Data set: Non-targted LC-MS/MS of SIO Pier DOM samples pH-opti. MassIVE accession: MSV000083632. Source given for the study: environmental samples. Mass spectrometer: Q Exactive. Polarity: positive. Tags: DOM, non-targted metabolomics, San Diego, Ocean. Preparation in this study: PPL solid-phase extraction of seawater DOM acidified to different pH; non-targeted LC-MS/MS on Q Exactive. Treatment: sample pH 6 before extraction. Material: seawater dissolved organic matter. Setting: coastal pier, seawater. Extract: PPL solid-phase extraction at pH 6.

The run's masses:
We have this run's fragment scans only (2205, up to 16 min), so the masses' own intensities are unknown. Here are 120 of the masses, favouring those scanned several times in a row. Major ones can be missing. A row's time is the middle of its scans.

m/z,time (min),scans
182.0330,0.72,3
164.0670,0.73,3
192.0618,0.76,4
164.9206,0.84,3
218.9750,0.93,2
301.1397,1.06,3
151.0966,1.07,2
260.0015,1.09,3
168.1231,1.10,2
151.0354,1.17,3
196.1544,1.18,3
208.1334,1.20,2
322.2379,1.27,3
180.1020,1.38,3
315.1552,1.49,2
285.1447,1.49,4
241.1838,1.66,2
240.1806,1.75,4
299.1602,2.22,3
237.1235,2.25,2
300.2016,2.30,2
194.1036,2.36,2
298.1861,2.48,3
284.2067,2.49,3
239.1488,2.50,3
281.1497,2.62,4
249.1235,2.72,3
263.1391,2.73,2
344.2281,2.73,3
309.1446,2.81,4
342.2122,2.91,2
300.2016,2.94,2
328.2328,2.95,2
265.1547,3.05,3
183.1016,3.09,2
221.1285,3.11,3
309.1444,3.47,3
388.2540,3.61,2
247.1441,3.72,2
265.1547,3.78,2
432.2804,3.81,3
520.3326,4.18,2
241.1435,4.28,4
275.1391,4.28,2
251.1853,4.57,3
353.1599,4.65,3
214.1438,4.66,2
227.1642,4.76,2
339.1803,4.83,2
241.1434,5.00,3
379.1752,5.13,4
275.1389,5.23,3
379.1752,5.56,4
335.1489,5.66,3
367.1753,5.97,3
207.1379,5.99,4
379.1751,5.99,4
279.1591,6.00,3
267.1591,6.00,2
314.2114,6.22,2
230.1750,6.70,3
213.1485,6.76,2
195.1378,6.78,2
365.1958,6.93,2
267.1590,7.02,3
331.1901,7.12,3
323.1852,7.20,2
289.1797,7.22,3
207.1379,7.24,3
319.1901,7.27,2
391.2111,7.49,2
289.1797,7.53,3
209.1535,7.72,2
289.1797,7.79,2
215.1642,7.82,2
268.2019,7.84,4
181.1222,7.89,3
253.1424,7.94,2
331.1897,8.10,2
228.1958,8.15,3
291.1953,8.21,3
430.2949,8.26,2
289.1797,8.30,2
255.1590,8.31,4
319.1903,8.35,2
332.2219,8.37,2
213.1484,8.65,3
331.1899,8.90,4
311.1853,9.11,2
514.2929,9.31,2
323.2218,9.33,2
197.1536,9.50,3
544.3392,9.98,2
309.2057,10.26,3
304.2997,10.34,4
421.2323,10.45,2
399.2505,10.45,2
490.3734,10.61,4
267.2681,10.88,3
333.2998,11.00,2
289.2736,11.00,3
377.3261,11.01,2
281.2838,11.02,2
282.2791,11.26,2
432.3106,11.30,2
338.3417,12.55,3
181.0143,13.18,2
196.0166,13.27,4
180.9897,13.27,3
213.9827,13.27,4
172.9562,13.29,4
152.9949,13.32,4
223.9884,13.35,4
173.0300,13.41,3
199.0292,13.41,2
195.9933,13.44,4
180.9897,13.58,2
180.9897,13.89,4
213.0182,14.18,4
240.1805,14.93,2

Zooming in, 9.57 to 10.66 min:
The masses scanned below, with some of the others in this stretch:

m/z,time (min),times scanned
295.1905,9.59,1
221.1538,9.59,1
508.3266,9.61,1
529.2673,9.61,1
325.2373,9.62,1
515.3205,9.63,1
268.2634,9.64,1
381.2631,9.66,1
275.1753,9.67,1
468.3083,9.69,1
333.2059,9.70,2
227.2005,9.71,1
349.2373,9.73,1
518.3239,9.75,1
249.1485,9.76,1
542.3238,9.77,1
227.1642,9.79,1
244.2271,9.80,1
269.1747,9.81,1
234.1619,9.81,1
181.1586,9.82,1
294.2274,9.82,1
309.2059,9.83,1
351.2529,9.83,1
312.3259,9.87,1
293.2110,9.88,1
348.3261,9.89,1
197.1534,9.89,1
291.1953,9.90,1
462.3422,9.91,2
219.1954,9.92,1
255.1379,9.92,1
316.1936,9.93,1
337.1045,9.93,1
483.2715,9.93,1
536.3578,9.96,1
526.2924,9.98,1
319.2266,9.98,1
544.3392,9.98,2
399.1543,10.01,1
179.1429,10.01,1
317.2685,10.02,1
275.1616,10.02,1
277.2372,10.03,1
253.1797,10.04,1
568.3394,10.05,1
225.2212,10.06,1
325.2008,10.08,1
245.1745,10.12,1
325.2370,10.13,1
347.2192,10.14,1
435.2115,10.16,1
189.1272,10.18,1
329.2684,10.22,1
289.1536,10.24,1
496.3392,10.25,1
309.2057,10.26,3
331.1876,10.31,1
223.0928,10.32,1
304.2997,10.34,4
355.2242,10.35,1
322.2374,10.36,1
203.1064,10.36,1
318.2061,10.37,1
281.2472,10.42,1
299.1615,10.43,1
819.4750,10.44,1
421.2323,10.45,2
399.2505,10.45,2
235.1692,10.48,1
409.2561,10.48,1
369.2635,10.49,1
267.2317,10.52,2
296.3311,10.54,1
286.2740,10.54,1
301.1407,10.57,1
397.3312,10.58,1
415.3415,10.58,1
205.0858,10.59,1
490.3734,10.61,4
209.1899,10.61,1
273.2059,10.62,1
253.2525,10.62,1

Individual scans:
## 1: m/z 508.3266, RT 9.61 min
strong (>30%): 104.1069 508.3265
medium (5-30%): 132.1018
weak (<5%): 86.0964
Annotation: Likely CCC=CCC=CCC=CCC=CCC=CCC(=O)OCC(O)COC(OCC[N+](C)(C)C)C(=O)[O-] or a close isomer (C28H45NO7, [M+H]+). Confidence 0.71.
Peak formulas, by exact mass:
- 104.1069 C5H14NO+
- 132.1018 C6H14NO2+
- 508.3265 C28H46NO7+ (precursor)

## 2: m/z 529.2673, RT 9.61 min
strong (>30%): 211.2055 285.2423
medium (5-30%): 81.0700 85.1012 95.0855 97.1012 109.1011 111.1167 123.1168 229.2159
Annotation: Likely the lipid SQMG 14:0 (C23H44O11S, [M+H]+). Confidence 0.83.
Peak formulas, by exact mass:
- 81.0700 C6H9+
- 85.1012 C6H13+
- 95.0855 C7H11+
- 97.1012 C7H13+
- 109.1011 C8H13+
- 111.1167 C8H15+
- 123.1168 C9H15+
- 211.2055 C14H27O+
- 229.2159 C14H29O2+
- 285.2423 C17H33O3+

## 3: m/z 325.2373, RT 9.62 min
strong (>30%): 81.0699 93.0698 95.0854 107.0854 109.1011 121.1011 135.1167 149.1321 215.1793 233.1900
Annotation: Likely the lipid MG 16:3 (C19H32O4, [M+H]+). Confidence 0.87.
Peak formulas, by exact mass:
- 81.0699 C6H9+
- 93.0698 C7H9+
- 95.0854 C7H11+
- 107.0854 C8H11+
- 109.1011 C8H13+
- 121.1011 C9H13+
- 135.1167 C10H15+
- 149.1321 C11H17+
- 215.1793 C16H23+
- 233.1900 C16H25O+ (C3H8O3 lost)

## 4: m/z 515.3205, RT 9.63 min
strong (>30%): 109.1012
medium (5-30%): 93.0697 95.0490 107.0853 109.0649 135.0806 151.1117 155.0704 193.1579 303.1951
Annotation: Ion formula probably C27H47O9+. Another ion of the same compound would help confirm this. Confidence 0.52.
Peak formulas, by exact mass:
- 93.0697 C7H9+
- 95.0490 C6H7O+
- 107.0853 C8H11+
- 109.0649 C7H9O+
- 109.1012 C8H13+
- 135.0806 C9H11O+
- 151.1117 C10H15O+
- 155.0704 C8H11O3+
- 193.1579 C13H21O+

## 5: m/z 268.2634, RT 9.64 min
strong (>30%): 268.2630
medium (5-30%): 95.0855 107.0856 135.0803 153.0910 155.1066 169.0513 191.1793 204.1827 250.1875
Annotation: Ion formula probably C17H34NO+. Confidence 0.61.
Peak formulas, by exact mass:
- 95.0855 C7H11+
- 107.0856 C8H11+
- 191.1793 C14H23+
- 268.2630 C17H34NO+ (precursor)

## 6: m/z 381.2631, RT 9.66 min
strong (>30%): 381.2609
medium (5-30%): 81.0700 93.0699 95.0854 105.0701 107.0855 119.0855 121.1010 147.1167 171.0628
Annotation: Fragments with one fitting formula: 147.1167 C11H15+, 121.1010 C9H13+, 119.0855 C9H11+, 107.0855 C8H11+, 105.0701 C8H9+, 95.0854 C7H11+, 93.0699 C7H9+, 81.0700 C6H9+.

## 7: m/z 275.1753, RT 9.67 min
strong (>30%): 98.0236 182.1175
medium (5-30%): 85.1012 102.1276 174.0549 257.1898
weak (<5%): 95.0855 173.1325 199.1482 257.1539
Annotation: Likely formula C16H22N2O2 ([M+H]+, ion C16H23N2O2+). Confidence 0.95.
Peak formulas, by exact mass:
- 85.1012 C6H13+
- 95.0855 C7H11+
- 98.0236 C4H4NO2+
- 102.1276 C6H16N+
- 173.1325 C13H17+
- 174.0549 C10H8NO2+
- 182.1175 C10H16NO2+ (C6H7N lost)
- 199.1482 C15H19+ (CH4N2O2 lost)

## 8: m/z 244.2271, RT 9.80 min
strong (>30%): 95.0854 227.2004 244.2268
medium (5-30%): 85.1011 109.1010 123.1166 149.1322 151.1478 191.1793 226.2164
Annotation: Likely N-lauroylethanolamine, CCCCCCCCCCCC(=O)NCCO or a close isomer (C14H29NO2, [M+H]+). Confidence 0.70.
Peak formulas, by exact mass:
- 85.1011 C6H13+
- 95.0854 C7H11+
- 109.1010 C8H13+
- 123.1166 C9H15+
- 149.1322 C11H17+
- 151.1478 C11H19+
- 191.1793 C14H23+ (2 H2O + NH3 lost)
- 226.2164 C14H28NO+ (H2O lost)
- 227.2004 C14H27O2+ (NH3 lost)
- 244.2268 C14H30NO2+ (precursor)

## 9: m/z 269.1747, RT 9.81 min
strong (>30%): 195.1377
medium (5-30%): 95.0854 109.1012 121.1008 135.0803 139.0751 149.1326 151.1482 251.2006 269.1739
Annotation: Composition C15H25O4+; not identified further. Confidence 0.99.
Peak formulas, by exact mass:
- 95.0854 C7H11+
- 109.1012 C8H13+
- 121.1008 C9H13+
- 135.0803 C9H11O+
- 139.0751 C8H11O2+
- 149.1326 C11H17+
- 151.1482 C11H19+
- 195.1377 C12H19O2+ (C3H6O2 lost)
- 269.1739 C15H25O4+ (precursor)

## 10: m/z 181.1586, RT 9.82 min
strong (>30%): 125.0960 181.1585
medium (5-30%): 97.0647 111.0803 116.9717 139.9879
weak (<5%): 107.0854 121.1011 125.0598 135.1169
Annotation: Composition C12H21O+; not identified further. Possibly formed in the source. Confidence 1.00.
Peak formulas, by exact mass:
- 97.0647 C6H9O+ (C6H12 lost)
- 107.0854 C8H11+ (C4H10O lost)
- 111.0803 C7H11O+ (C5H10 lost)
- 121.1011 C9H13+ (C3H8O lost)
- 125.0960 C8H13O+ (C4H8 lost)
- 135.1169 C10H15+ (C2H6O lost)
- 181.1585 C12H21O+ (precursor)

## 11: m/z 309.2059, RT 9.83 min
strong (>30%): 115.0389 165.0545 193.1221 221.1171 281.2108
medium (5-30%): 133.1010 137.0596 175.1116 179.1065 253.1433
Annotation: Composition C18H29O4+; not identified further. Confidence 1.00.
Peak formulas, by exact mass:
- 115.0389 C5H7O3+
- 133.1010 C10H13+
- 137.0596 C8H9O2+
- 165.0545 C9H9O3+
- 175.1116 C12H15O+
- 179.1065 C11H15O2+
- 193.1221 C12H17O2+
- 221.1171 C13H17O3+ (C5H12O lost)
- 253.1433 C14H21O4+ (C4H8 lost)
- 281.2108 C17H29O3+ (CO lost)

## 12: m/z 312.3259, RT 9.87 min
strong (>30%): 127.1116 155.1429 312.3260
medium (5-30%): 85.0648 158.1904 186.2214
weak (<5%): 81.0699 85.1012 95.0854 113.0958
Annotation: Composition C20H42NO+; not identified further. Possibly formed in the source. Confidence 0.99.
Peak formulas, by exact mass:
- 85.0648 C5H9O+
- 95.0854 C7H11+
- 127.1116 C8H15O+
- 155.1429 C10H19O+
- 158.1904 C10H24N+
- 186.2214 C12H28N+
- 312.3260 C20H42NO+ (precursor)

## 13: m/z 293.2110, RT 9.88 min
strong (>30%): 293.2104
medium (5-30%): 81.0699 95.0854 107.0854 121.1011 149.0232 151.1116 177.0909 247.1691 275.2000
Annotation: Composition C18H29O3+; not identified further. Confidence 1.00.
Peak formulas, by exact mass:
- 81.0699 C6H9+
- 95.0854 C7H11+
- 107.0854 C8H11+
- 121.1011 C9H13+
- 151.1116 C10H15O+
- 177.0909 C11H13O2+
- 247.1691 C16H23O2+ (C2H6O lost)
- 275.2000 C18H27O2+ (H2O lost)
- 293.2104 C18H29O3+ (precursor)

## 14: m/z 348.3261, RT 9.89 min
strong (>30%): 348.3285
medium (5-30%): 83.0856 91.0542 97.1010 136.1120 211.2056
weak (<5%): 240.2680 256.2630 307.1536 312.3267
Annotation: Formula candidates: C23H42NO+, score 0.88. The first would be C23H41NO as [M+H]+. Assuming C23H42NO+: fragments: 256.2630 C16H34NO+, 240.2680 C16H34N+, 211.2056 C14H27O+, 136.1120 C9H14N+, 97.1010 C7H13+, 91.0542 C7H7+, 83.0856 C6H11+.

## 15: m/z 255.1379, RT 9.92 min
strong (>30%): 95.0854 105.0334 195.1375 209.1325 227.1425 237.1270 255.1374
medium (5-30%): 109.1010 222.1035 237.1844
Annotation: Composition C17H19O2+; not identified further. Confidence 1.00.
Peak formulas, by exact mass:
- 95.0854 C7H11+
- 105.0334 C7H5O+
- 109.1010 C8H13+
- 209.1325 C16H17+ (CH2O2 lost)
- 222.1035 C16H14O+•
- 227.1425 C16H19O+ (CO lost)
- 237.1270 C17H17O+ (H2O lost)
- 255.1374 C17H19O2+ (precursor)

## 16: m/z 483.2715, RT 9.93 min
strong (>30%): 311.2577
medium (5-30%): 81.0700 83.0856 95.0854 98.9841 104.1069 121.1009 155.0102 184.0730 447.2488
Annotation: Likely formula C22H43O9P ([M+H]+, ion C22H44O9P+). Confidence 0.97. Likely class: Glycerophospholipids.
Peak formulas, by exact mass:
- 81.0700 C6H9+
- 83.0856 C6H11+
- 95.0854 C7H11+
- 98.9841 H4O4P+
- 121.1009 C9H13+
- 155.0102 C3H8O5P+
- 311.2577 C19H35O3+

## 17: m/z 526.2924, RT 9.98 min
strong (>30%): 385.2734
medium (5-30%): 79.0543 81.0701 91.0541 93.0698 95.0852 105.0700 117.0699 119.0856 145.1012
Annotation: Composition C27H45NO7P+; not identified further. Confidence 0.99.
Peak formulas, by exact mass:
- 79.0543 C6H7+
- 81.0701 C6H9+
- 91.0541 C7H7+
- 93.0698 C7H9+
- 95.0852 C7H11+
- 105.0700 C8H9+
- 117.0699 C9H9+
- 119.0856 C9H11+
- 145.1012 C11H13+
- 385.2734 C25H37O3+

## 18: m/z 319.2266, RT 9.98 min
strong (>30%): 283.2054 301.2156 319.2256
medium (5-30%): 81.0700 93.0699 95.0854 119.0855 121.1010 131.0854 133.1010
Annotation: Composition C20H31O3+; not identified further. Confidence 1.00.
Peak formulas, by exact mass:
- 81.0700 C6H9+
- 93.0699 C7H9+
- 95.0854 C7H11+
- 119.0855 C9H11+
- 121.1010 C9H13+
- 131.0854 C10H11+
- 133.1010 C10H13+
- 283.2054 C20H27O+ (2 H2O lost)
- 301.2156 C20H29O2+ (H2O lost)
- 319.2256 C20H31O3+ (precursor)

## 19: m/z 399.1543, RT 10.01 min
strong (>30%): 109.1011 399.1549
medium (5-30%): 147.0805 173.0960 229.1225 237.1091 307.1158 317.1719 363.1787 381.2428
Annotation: Fragments with one fitting formula: 109.1011 C8H13+.

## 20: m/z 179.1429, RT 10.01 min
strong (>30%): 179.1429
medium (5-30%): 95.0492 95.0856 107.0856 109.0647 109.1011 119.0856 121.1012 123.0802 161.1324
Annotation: Likely formula C12H18O ([M+H]+, ion C12H19O+). Confidence 0.70.
Peak formulas, by exact mass:
- 95.0492 C6H7O+ (C6H12 lost)
- 95.0856 C7H11+ (C5H8O lost)
- 107.0856 C8H11+ (C4H8O lost)
- 109.0647 C7H9O+ (C5H10 lost)
- 109.1011 C8H13+ (C4H6O lost)
- 119.0856 C9H11+ (C3H8O lost)
- 121.1012 C9H13+ (C3H6O lost)
- 123.0802 C8H11O+ (C4H8 lost)
- 161.1324 C12H17+ (H2O lost)
- 179.1429 C12H19O+ (precursor)

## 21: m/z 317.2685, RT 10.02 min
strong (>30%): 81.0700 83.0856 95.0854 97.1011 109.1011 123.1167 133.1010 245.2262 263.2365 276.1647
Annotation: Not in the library, but it fragments like 8-hydroxy-8-(3-octyloxiran-2-yl)octanoic acid (CCCCCCCCC1OC1C(O)CCCCCCC(=O)O) offset by +2.0157 = +H2. 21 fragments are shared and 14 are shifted. So [M+H]+ of C18H36O4. The link is tentative.
Peak formulas, by exact mass:
- 81.0700 C6H9+
- 83.0856 C6H11+
- 95.0854 C7H11+
- 97.1011 C7H13+
- 109.1011 C8H13+
- 123.1167 C9H15+
- 133.1010 C10H13+
- 245.2262 C18H29+
- 263.2365 C18H31O+ (3 H2O lost)

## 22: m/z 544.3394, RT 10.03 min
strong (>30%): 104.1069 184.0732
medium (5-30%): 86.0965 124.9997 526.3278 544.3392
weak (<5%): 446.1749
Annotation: Fragments are those of a lysophosphatidylcholine. Mass fits LPC 20:4, C28H50NO7P, as [M+H]+.
Peak formulas, by exact mass:
- 86.0965 C5H12N+
- 104.1069 C5H14NO+
- 124.9997 C2H6O4P+
- 184.0732 C5H15NO4P+
- 526.3278 C28H49NO6P+ (H2O lost)
- 544.3392 C28H51NO7P+ (precursor)

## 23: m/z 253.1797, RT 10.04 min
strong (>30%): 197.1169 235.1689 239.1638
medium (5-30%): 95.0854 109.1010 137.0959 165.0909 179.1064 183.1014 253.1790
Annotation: Likely formula C15H24O3 ([M+H]+, ion C15H25O3+). Confidence 0.93.
Peak formulas, by exact mass:
- 95.0854 C7H11+
- 109.1010 C8H13+
- 137.0959 C9H13O+
- 165.0909 C10H13O2+ (C5H12O lost)
- 179.1064 C11H15O2+ (C4H10O lost)
- 183.1014 C10H15O3+ (C5H10 lost)
- 197.1169 C11H17O3+ (C4H8 lost)
- 235.1689 C15H23O2+ (H2O lost)
- 239.1638 C14H23O3+ (CH2 lost)
- 253.1790 C15H25O3+ (precursor)

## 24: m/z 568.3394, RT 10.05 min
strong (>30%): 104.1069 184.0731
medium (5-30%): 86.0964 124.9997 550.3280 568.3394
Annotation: lysophosphatidylcholine; LPC 22:6; C30H50NO7P; [M+H]+.
Peak formulas, by exact mass:
- 86.0964 C5H12N+
- 104.1069 C5H14NO+
- 124.9997 C2H6O4P+
- 184.0731 C5H15NO4P+
- 550.3280 C30H49NO6P+ (H2O lost)
- 568.3394 C30H51NO7P+ (precursor)

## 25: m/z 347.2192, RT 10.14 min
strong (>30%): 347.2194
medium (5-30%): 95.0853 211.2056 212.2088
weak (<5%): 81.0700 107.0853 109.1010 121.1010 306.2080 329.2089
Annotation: Likely formula C19H32O4 ([M+Na]+, ion C19H32NaO4+). Another ion of the same compound would help confirm this. Confidence 0.74.
Peak formulas, by exact mass:
- 81.0700 C6H9+
- 95.0853 C7H11+
- 107.0853 C8H11+
- 109.1010 C8H13+
- 121.1010 C9H13+
- 211.2056 C14H27O+
- 329.2089 C19H30NaO3+ (H2O lost)
- 347.2194 C19H32NaO4+ (precursor)

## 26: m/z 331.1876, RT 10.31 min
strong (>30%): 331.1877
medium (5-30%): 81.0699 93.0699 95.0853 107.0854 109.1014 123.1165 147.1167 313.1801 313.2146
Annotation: Likely formula C18H28O4 ([M+Na]+, ion C18H28NaO4+). Confidence 0.77.
Peak formulas, by exact mass:
- 81.0699 C6H9+
- 93.0699 C7H9+
- 95.0853 C7H11+
- 107.0854 C8H11+
- 109.1014 C8H13+
- 123.1165 C9H15+
- 147.1167 C11H15+
- 331.1877 C18H28NaO4+ (precursor)

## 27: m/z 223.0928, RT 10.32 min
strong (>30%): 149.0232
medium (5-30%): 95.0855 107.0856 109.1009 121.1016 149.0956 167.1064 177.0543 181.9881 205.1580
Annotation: Fragments with one fitting formula: 109.1009 C8H13+, 107.0856 C8H11+, 95.0855 C7H11+.

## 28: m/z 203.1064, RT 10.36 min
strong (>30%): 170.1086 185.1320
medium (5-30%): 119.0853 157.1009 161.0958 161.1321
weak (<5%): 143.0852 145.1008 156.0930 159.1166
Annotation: Composition C13H15O2+; not identified further.

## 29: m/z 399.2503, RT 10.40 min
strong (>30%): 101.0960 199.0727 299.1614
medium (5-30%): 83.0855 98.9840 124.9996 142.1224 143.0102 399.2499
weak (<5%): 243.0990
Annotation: [M+H]+ of Tri(butoxyethyl)phosphate (C18H39O7P); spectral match. CCCCOCCOP(=O)(OCCOCCCC)OCCOCCCC.
Peak formulas, by exact mass:
- 83.0855 C6H11+
- 98.9840 H4O4P+
- 101.0960 C6H13O+ (*CCOCCCC)
- 124.9996 C2H6O4P+
- 143.0102 C2H8O5P+
- 199.0727 C6H16O5P+
- 243.0990 C8H20O6P+
- 299.1614 C12H28O6P+ (*OP(=O)(OCCOCCCC)OCCOCCCC)
- 399.2499 C18H40O7P+ (precursor)

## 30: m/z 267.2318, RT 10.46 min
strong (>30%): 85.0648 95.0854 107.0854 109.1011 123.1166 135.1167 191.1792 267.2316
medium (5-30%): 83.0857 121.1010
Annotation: Likely formula C17H30O2 ([M+H]+, ion C17H31O2+). Confidence 0.79.
Peak formulas, by exact mass:
- 83.0857 C6H11+
- 85.0648 C5H9O+
- 95.0854 C7H11+
- 107.0854 C8H11+
- 109.1011 C8H13+
- 121.1010 C9H13+
- 123.1166 C9H15+
- 135.1167 C10H15+
- 191.1792 C14H23+ (C3H8O2 lost)
- 267.2316 C17H31O2+ (precursor)

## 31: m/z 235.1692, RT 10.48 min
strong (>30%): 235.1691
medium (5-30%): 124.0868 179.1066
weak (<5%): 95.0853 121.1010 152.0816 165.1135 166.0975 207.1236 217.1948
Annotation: Composition C15H23O2+; not identified further. Confidence 1.00.
Peak formulas, by exact mass:
- 95.0853 C7H11+
- 121.1010 C9H13+
- 179.1066 C11H15O2+ (C4H8 lost)
- 235.1691 C15H23O2+ (precursor)

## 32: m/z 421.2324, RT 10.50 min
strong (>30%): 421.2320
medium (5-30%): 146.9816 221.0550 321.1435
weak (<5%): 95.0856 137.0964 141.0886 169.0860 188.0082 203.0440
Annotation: Appears at about the same time as scan 29, and together they fit one molecule, C18H39O7P, as [M+H]+ there and [M+Na]+ here. That would make the ion C18H39NaO7P+.
Peak formulas, by exact mass:
- 95.0856 C7H11+
- 141.0886 C6H14NaO2+
- 146.9816 C2H5NaO4P+
- 169.0860 C9H13O3+
- 203.0440 C6H13NaO4P+
- 221.0550 C6H15NaO5P+
- 321.1435 C12H27NaO6P+
- 421.2320 C18H39NaO7P+ (precursor)

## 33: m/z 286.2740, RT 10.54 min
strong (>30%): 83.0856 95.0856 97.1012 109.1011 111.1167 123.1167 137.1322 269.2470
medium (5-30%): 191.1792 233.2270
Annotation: Likely formula C17H32O2 ([M+NH4]+, ion C17H36NO2+). Confidence 0.94.
Peak formulas, by exact mass:
- 83.0856 C6H11+
- 95.0856 C7H11+
- 97.1012 C7H13+
- 109.1011 C8H13+
- 111.1167 C8H15+
- 123.1167 C9H15+
- 137.1322 C10H17+
- 191.1792 C14H23+
- 233.2270 C17H29+ (2 H2O + NH3 lost)
- 269.2470 C17H33O2+ (NH3 lost)

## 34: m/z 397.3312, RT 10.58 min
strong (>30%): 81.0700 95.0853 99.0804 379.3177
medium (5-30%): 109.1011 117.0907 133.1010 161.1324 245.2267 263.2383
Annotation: Composition C24H45O4+; not identified further. Confidence 1.00.
Peak formulas, by exact mass:
- 81.0700 C6H9+
- 95.0853 C7H11+
- 99.0804 C6H11O+
- 109.1011 C8H13+
- 117.0907 C6H13O2+
- 133.1010 C10H13+
- 161.1324 C12H17+

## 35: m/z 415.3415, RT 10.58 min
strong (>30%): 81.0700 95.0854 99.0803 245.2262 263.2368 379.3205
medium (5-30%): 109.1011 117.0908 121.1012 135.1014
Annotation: Likely formula C24H46O5 ([M+H]+, ion C24H47O5+). Confidence 0.99. Likely class: Fatty Acyls.
Peak formulas, by exact mass:
- 81.0700 C6H9+
- 95.0854 C7H11+
- 99.0803 C6H11O+
- 109.1011 C8H13+
- 117.0908 C6H13O2+
- 121.1012 C9H13+
- 135.1014 C6H15O3+
- 379.3205 C24H43O3+ (2 H2O lost)
Possible structures for C24H46O5 [M+H]+ (probability):
- 2,2-bis(hydroxymethyl)butyl (Z)-12-hydroxyoctadec-9-enoate, CCCCCCC(O)CC=CCCCCCCCC(=O)OCC(CC)(CO)CO, p=39%
- something else, p=61%

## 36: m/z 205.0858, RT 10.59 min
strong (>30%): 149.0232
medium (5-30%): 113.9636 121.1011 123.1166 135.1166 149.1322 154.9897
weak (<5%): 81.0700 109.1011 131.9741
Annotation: Composition C12H13O3+; not identified further. Confidence 0.98.
Peak formulas, by exact mass:
- 121.1011 C9H13+ (C3O3 lost)
- 149.0232 C8H5O3+ (C4H8 lost)

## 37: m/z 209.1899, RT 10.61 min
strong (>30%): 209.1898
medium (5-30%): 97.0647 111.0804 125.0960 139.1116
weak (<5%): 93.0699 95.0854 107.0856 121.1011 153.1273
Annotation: Composition C14H25O+; not identified further. Confidence 1.00.
Peak formulas, by exact mass:
- 93.0699 C7H9+
- 95.0854 C7H11+
- 97.0647 C6H9O+
- 107.0856 C8H11+
- 111.0804 C7H11O+ (C7H14 lost)
- 121.1011 C9H13+ (C5H12O lost)
- 125.0960 C8H13O+ (C6H12 lost)
- 139.1116 C9H15O+ (C5H10 lost)
- 153.1273 C10H17O+ (C4H8 lost)
- 209.1898 C14H25O+ (precursor)

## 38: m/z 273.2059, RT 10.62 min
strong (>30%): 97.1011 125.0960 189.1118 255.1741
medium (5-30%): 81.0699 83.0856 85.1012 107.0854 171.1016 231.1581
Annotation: Likely formula C15H28O4 ([M+H]+, ion C15H29O4+). Confidence 0.99.
Peak formulas, by exact mass:
- 81.0699 C6H9+
- 83.0856 C6H11+
- 85.1012 C6H13+
- 97.1011 C7H13+
- 107.0854 C8H11+
- 125.0960 C8H13O+
- 171.1016 C9H15O3+
- 189.1118 C9H17O4+ (C6H12 lost)
- 231.1581 C12H23O4+ (C3H6 lost)
Possible structures for C15H28O4 [M+H]+ (probability):
- dipropan-2-yl nonanedioate, CC(C)OC(=O)CCCCCCCC(=O)OC(C)C, p=22%
- something else, p=78%

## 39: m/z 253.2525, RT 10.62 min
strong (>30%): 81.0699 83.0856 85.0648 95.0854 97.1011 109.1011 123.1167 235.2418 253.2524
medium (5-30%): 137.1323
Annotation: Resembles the [M+H-H2O]+ spectrum of Ambroxdiol (CC1(C)CCCC2(C)C1CCC(C)(O)C2CCO, m/z 237.2213); the precursor differs by +CH4. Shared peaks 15, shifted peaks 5. Ion formula C17H33O+. The formula is firmer than the structure.
Peak formulas, by exact mass:
- 81.0699 C6H9+
- 83.0856 C6H11+
- 85.0648 C5H9O+
- 95.0854 C7H11+
- 97.1011 C7H13+
- 109.1011 C8H13+
- 123.1167 C9H15+
- 137.1323 C10H17+
- 235.2418 C17H31+ (H2O lost)
- 253.2524 C17H33O+ (precursor)

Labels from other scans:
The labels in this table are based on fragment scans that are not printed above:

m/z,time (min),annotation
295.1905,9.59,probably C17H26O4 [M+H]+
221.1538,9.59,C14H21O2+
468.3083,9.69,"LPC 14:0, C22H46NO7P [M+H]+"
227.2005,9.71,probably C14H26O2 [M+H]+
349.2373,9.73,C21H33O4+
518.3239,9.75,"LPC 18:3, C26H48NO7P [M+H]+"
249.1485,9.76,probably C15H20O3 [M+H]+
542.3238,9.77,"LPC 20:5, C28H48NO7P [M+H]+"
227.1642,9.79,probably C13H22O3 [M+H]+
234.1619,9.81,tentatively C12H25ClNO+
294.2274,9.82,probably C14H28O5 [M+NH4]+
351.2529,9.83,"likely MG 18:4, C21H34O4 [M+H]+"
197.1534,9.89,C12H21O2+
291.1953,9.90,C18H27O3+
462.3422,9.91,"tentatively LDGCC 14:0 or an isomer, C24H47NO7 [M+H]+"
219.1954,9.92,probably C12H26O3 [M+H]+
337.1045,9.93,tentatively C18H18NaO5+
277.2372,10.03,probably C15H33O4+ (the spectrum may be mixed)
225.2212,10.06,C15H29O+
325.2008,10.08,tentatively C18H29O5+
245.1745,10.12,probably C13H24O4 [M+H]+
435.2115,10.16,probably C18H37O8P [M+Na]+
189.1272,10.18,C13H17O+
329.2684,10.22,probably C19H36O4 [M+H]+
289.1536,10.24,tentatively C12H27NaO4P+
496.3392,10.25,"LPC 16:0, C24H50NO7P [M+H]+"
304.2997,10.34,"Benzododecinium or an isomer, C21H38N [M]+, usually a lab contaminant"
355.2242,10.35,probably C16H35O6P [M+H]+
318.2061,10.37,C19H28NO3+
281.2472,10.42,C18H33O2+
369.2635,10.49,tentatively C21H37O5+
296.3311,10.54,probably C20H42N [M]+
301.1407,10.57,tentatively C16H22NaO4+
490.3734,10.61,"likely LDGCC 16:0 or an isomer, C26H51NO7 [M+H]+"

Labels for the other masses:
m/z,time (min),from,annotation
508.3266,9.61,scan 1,"likely CCC=CCC=CCC=CCC=CCC=CCC(=O)OCC(O)COC(OCC[N+](C)(C)C)C(=O)[O-] or an isomer, C28H45NO7 [M+H]+"
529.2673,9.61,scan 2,"likely SQMG 14:0, C23H44O11S [M+H]+"
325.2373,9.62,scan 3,"likely MG 16:3, C19H32O4 [M+H]+"
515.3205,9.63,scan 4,tentatively C27H47O9+
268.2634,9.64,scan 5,tentatively C17H34NO+
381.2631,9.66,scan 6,unknown
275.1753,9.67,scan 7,probably C16H22N2O2 [M+H]+
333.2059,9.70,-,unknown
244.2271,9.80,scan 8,"likely N-lauroylethanolamine or an isomer, C14H29NO2 [M+H]+"
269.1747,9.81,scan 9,C15H25O4+
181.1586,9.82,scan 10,C12H21O+
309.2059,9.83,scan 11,C18H29O4+
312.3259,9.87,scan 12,C20H42NO+
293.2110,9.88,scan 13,C18H29O3+
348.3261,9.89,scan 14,unknown
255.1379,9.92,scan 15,C17H19O2+
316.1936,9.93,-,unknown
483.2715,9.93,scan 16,probably C22H43O9P [M+H]+
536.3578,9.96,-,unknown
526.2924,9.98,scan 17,C27H45NO7P+
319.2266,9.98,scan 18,C20H31O3+
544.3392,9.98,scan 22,"LPC 20:4, C28H50NO7P [M+H]+"
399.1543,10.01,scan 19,unknown
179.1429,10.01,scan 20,probably C12H18O [M+H]+
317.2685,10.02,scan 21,probably C18H36O4 [M+H]+
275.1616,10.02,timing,probably [M+Na]+ of the molecule that gives 253.1797 (C15H24O3)
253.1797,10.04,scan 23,probably C15H24O3 [M+H]+
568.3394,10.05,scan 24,"LPC 22:6, C30H50NO7P [M+H]+"
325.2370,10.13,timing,probably [M+H]+ of the molecule that gives 347.2192 (C19H32O4)
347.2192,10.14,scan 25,probably C19H32O4 [M+Na]+
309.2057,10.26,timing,probably [M+H]+ of the molecule that gives 331.1876 (C18H28O4)
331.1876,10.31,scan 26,probably C18H28O4 [M+Na]+
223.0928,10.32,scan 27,unknown
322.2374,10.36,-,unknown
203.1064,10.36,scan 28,probably C13H15O2+
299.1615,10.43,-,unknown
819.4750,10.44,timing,"probably [2M+Na]+ of the molecule that gives 399.2505 (putatively Tri(butoxyethyl)phosphate), usually a lab contaminant"
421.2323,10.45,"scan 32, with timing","probably [M+Na]+ of the molecule that gives 399.2505 (putatively Tri(butoxyethyl)phosphate), usually a lab contaminant"
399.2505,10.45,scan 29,"putatively Tri(butoxyethyl)phosphate, C18H39O7P [M+H]+, usually a lab contaminant"
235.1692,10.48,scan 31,C15H23O2+
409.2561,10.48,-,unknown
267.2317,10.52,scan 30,probably C17H30O2 [M+H]+
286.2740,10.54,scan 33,probably C17H32O2 [M+NH4]+
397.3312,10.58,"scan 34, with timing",probably [M+H-H2O]+ of the molecule that gives 415.3415 (C24H46O5)
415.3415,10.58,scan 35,probably C24H46O5 [M+H]+
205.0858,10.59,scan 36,C12H13O3+
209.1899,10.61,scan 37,C14H25O+
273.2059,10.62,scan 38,probably C15H28O4 [M+H]+
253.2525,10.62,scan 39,C17H33O+

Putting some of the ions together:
- At 10.04 min, 2 masses probably come from one molecule, C15H24O3: 253.1797 [M+H]+ and 275.1616 [M+Na]+.
- At 10.14 min, 2 masses probably come from one molecule, C19H32O4: 347.2192 [M+Na]+ and 325.2370 [M+H]+.
- At 10.31 min, 2 masses probably come from one molecule, C18H28O4: 331.1876 [M+Na]+ and 309.2057 [M+H]+.
- At 10.45 min, 3 masses probably come from one molecule, putatively Tri(butoxyethyl)phosphate (C18H39O7P), usually a lab contaminant: 399.2505 [M+H]+, 421.2323 [M+Na]+ and 819.4750 [2M+Na]+.
- At 10.58 min, 2 masses probably come from one molecule, C24H46O5: 415.3415 [M+H]+ and 397.3312 [M+H-H2O]+.